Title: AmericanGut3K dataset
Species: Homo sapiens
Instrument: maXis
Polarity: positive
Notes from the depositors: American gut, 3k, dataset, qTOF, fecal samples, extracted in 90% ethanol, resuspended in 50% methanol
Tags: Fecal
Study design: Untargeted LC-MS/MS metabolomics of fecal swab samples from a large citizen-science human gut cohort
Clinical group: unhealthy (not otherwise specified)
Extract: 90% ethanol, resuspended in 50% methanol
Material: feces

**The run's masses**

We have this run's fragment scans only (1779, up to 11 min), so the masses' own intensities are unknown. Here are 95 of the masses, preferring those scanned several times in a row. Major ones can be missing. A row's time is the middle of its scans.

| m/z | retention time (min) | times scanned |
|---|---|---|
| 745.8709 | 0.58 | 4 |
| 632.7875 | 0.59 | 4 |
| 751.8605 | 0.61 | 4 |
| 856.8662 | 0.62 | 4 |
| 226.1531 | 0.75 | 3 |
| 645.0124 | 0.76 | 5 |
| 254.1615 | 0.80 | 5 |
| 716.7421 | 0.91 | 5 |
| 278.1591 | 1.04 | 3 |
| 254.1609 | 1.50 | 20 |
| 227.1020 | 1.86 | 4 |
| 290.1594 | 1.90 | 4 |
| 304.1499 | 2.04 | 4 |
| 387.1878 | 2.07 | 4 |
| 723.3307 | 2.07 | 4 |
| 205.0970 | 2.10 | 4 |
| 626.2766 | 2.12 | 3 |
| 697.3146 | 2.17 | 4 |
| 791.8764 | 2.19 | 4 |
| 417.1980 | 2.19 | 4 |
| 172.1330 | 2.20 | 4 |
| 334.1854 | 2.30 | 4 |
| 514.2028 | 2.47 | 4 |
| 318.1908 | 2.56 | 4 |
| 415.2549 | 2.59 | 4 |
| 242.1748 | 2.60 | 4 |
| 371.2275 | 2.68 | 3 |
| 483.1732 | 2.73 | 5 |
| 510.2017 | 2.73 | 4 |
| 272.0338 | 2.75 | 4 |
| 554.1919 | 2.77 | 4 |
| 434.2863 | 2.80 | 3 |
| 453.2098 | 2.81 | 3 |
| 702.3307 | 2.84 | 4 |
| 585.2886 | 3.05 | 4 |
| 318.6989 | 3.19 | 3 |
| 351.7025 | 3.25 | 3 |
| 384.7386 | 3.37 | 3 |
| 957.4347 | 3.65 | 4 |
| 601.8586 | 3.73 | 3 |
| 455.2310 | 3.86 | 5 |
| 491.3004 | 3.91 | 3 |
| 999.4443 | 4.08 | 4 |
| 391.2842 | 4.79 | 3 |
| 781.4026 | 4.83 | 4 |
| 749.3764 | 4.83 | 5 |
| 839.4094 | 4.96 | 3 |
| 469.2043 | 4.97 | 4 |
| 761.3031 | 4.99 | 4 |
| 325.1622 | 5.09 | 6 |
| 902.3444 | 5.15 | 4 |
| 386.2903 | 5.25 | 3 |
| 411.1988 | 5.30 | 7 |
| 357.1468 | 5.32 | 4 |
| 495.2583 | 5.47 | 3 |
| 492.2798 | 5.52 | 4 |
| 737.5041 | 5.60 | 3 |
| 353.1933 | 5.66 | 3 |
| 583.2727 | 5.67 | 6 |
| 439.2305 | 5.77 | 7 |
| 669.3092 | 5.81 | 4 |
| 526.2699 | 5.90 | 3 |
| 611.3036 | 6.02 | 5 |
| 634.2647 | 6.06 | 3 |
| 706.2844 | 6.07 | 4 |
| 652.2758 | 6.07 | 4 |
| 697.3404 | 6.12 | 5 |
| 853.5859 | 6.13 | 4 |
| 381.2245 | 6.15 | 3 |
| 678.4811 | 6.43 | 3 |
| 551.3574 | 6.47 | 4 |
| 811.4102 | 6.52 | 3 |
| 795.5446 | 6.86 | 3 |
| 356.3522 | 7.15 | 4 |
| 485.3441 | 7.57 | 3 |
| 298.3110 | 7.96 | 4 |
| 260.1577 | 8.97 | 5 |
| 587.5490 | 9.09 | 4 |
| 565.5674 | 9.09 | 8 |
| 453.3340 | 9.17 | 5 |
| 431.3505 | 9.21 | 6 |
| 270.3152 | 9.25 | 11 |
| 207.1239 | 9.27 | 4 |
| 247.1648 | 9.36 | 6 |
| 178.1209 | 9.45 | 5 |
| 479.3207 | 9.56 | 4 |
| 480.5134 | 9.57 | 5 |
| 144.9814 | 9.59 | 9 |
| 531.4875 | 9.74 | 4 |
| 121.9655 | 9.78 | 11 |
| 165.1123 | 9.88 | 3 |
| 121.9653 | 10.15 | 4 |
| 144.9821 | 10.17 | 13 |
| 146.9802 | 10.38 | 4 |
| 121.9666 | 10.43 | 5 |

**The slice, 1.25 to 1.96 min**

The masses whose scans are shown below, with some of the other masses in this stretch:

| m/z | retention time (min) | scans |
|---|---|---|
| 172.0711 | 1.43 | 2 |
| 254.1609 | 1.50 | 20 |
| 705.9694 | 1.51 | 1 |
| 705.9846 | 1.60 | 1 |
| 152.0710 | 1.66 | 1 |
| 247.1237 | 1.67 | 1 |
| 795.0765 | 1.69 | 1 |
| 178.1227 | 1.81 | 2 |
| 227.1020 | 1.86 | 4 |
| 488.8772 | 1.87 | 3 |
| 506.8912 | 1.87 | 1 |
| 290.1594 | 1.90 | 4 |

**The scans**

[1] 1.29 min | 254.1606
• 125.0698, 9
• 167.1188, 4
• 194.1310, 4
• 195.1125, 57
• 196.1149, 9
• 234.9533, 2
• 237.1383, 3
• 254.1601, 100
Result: Tentatively Verpacamide A, NC(N)=NCCCC1NC(=O)C2CCCN2C1=O or a related isomer (C11H19N5O2, [M+H]+). This scan alone may not settle the call. (p = 0.64)

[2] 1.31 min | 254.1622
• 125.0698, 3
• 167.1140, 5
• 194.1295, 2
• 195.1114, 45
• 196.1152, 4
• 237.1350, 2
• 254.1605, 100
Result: Tentatively Verpacamide A, NC(N)=NCCCC1NC(=O)C2CCCN2C1=O or a related isomer (C11H19N5O2, [M+H]+). This scan alone may not settle the call. (p = 0.57)

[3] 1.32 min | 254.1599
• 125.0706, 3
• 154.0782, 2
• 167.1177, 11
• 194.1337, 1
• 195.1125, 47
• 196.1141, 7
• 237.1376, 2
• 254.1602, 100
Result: Tentatively Verpacamide A, NC(N)=NCCCC1NC(=O)C2CCCN2C1=O or a related isomer (C11H19N5O2, [M+H]+). This scan alone may not settle the call. (p = 0.50)

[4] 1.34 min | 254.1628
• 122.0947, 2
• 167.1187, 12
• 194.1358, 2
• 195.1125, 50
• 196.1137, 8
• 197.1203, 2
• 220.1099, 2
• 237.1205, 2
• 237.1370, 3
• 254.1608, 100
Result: Tentatively Verpacamide A, NC(N)=NCCCC1NC(=O)C2CCCN2C1=O or a related isomer (C11H19N5O2, [M+H]+). This scan alone may not settle the call. (p = 0.54)

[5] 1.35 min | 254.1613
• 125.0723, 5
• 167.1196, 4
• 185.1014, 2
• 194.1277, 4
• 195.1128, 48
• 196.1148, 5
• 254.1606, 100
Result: Likely formula C11H19N5O2 ([M+H]+, ion C11H20N5O2+). This scan alone may not settle the call. (p = 0.90).
Structure candidates for C11H19N5O2 [M+H]+, most likely first:
- Verpacamide A, NC(N)=NCCCC1NC(=O)C2CCCN2C1=O: 46%
- other: 54%

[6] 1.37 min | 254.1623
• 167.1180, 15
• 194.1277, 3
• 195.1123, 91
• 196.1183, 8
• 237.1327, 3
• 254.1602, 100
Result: Tentatively Verpacamide A, NC(N)=NCCCC1NC(=O)C2CCCN2C1=O or a related isomer (C11H19N5O2, [M+H]+). (p = 0.59)

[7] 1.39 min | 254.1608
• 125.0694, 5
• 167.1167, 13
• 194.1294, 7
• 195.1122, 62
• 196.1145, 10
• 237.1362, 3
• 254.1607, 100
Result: Tentatively Verpacamide A, NC(N)=NCCCC1NC(=O)C2CCCN2C1=O or a related isomer (C11H19N5O2, [M+H]+). (p = 0.58)

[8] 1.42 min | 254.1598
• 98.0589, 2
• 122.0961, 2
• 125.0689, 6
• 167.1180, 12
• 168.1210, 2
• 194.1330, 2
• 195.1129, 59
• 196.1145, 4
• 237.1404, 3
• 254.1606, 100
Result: Tentatively Verpacamide A, NC(N)=NCCCC1NC(=O)C2CCCN2C1=O or a related isomer (C11H19N5O2, [M+H]+). (p = 0.67)

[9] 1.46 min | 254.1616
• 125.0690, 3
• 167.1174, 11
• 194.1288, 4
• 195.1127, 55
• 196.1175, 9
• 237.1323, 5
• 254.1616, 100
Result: Tentatively Verpacamide A, NC(N)=NCCCC1NC(=O)C2CCCN2C1=O or a related isomer (C11H19N5O2, [M+H]+). (p = 0.58)

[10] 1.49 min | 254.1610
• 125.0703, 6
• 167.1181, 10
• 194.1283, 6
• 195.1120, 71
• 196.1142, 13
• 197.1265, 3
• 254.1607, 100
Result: Tentatively Verpacamide A, NC(N)=NCCCC1NC(=O)C2CCCN2C1=O or a related isomer (C11H19N5O2, [M+H]+). (p = 0.58) Likely class: Carboxylic acids and derivatives.

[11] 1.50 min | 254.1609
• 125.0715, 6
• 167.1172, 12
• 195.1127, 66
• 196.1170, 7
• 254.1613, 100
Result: Fragments: 195.1127 C10H15N2O2+, 167.1172 C9H15N2O+, 125.0715 C6H9N2O+. Tentatively Verpacamide A, NC(N)=NCCCC1NC(=O)C2CCCN2C1=O or a related isomer (C11H19N5O2, [M+H]+). (p = 0.67)

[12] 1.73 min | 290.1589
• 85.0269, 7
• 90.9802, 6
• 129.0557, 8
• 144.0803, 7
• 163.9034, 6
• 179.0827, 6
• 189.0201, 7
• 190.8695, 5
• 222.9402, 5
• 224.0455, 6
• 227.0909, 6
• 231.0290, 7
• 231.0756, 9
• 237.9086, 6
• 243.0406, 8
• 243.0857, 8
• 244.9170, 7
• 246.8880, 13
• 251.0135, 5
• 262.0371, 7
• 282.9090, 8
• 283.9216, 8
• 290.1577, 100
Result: Best ion formula, uncertain: C13H24NO6+. This scan alone may not settle the call.

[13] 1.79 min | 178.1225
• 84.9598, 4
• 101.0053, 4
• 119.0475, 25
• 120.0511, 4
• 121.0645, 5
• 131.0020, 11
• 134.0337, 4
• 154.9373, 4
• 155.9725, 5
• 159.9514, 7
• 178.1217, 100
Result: Best ion formula, uncertain: C11H16NO+.

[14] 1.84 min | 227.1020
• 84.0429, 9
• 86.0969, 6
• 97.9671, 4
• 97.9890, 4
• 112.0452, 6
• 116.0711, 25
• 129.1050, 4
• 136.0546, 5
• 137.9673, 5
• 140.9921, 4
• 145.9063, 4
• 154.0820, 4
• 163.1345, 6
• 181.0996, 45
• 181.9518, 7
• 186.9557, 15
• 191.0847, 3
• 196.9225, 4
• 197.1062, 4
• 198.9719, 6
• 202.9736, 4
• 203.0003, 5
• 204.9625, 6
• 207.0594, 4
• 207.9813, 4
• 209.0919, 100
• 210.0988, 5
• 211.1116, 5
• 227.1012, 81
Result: Mass differences fit H2O to 209.0919. Likely formula C10H14N2O4 ([M+H]+, ion C10H15N2O4+). This scan alone may not settle the call. (p = 0.73)

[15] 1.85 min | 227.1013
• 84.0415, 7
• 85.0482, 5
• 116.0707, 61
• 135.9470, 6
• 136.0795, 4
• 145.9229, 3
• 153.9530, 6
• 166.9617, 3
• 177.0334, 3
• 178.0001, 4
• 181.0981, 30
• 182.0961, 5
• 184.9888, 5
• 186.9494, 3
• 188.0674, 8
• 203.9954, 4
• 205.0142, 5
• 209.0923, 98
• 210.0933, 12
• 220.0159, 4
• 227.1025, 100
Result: Tentatively Cyclo(Pro-Glu), O=C(O)CCC1NC(=O)C2CCCN2C1=O or a related isomer (C10H14N2O4, [M+H]+). This scan alone may not settle the call. (p = 0.55)

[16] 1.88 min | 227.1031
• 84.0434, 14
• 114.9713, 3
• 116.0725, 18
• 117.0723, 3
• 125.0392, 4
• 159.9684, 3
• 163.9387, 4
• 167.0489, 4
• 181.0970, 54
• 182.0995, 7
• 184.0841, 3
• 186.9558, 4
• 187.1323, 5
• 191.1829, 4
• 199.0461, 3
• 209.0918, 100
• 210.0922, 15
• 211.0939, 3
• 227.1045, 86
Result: Mass differences fit H2O to 209.0918, CH2O2 to 181.0970. Fragments with one fitting formula: 84.0434 C4H6NO+. Ranked ion formulas (unconfirmed): C10H15N2O4+, score 0.89. The first would be C10H14N2O4 as [M+H]+. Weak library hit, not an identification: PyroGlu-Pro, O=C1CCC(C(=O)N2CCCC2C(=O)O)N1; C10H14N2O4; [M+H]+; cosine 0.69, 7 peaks.

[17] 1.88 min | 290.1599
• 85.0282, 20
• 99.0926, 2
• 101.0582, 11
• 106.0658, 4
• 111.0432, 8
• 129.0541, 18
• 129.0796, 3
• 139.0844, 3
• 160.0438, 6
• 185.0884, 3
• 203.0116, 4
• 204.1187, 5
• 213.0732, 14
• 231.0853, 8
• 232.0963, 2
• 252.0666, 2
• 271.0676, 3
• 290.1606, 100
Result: Mass differences fit C3H9N to 231.0853. Composition C13H24NO6+; not identified further. This scan alone may not settle the call.

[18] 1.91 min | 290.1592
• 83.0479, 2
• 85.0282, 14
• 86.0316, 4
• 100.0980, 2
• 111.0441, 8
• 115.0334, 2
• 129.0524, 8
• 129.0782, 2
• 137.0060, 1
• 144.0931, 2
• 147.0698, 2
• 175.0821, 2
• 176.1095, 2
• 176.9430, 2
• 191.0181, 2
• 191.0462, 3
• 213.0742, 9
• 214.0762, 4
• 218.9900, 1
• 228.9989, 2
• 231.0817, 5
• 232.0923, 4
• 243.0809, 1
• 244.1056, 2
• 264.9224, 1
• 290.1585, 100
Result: Likely formula C13H23NO6 ([M+H]+, ion C13H24NO6+).

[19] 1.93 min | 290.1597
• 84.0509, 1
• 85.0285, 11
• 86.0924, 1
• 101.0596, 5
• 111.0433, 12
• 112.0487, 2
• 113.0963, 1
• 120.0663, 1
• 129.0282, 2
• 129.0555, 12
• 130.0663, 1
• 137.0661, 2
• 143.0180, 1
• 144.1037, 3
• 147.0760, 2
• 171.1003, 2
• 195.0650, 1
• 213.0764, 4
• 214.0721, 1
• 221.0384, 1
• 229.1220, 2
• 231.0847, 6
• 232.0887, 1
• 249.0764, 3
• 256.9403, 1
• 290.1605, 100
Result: Mass differences fit C3H9N to 231.0847. Composition C13H24NO6+; not identified further. This scan alone may not settle the call. (p = 0.97)

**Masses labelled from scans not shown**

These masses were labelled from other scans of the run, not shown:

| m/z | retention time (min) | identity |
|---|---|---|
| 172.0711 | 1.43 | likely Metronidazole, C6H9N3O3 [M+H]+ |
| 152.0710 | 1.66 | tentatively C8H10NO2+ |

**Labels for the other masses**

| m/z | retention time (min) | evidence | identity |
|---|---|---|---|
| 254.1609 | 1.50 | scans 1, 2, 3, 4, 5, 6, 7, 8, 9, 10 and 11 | tentatively Verpacamide A or an isomer, C11H19N5O2 [M+H]+ |
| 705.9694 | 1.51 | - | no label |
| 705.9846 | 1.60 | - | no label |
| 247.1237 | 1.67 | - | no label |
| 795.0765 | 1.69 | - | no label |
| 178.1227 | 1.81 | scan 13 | tentatively C11H16NO+ |
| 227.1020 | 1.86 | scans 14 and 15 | tentatively Cyclo(Pro-Glu) or an isomer, C10H14N2O4 [M+H]+ |
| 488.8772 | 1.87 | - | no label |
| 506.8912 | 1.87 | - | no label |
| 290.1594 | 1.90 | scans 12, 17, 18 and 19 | probably C13H23NO6 [M+H]+ |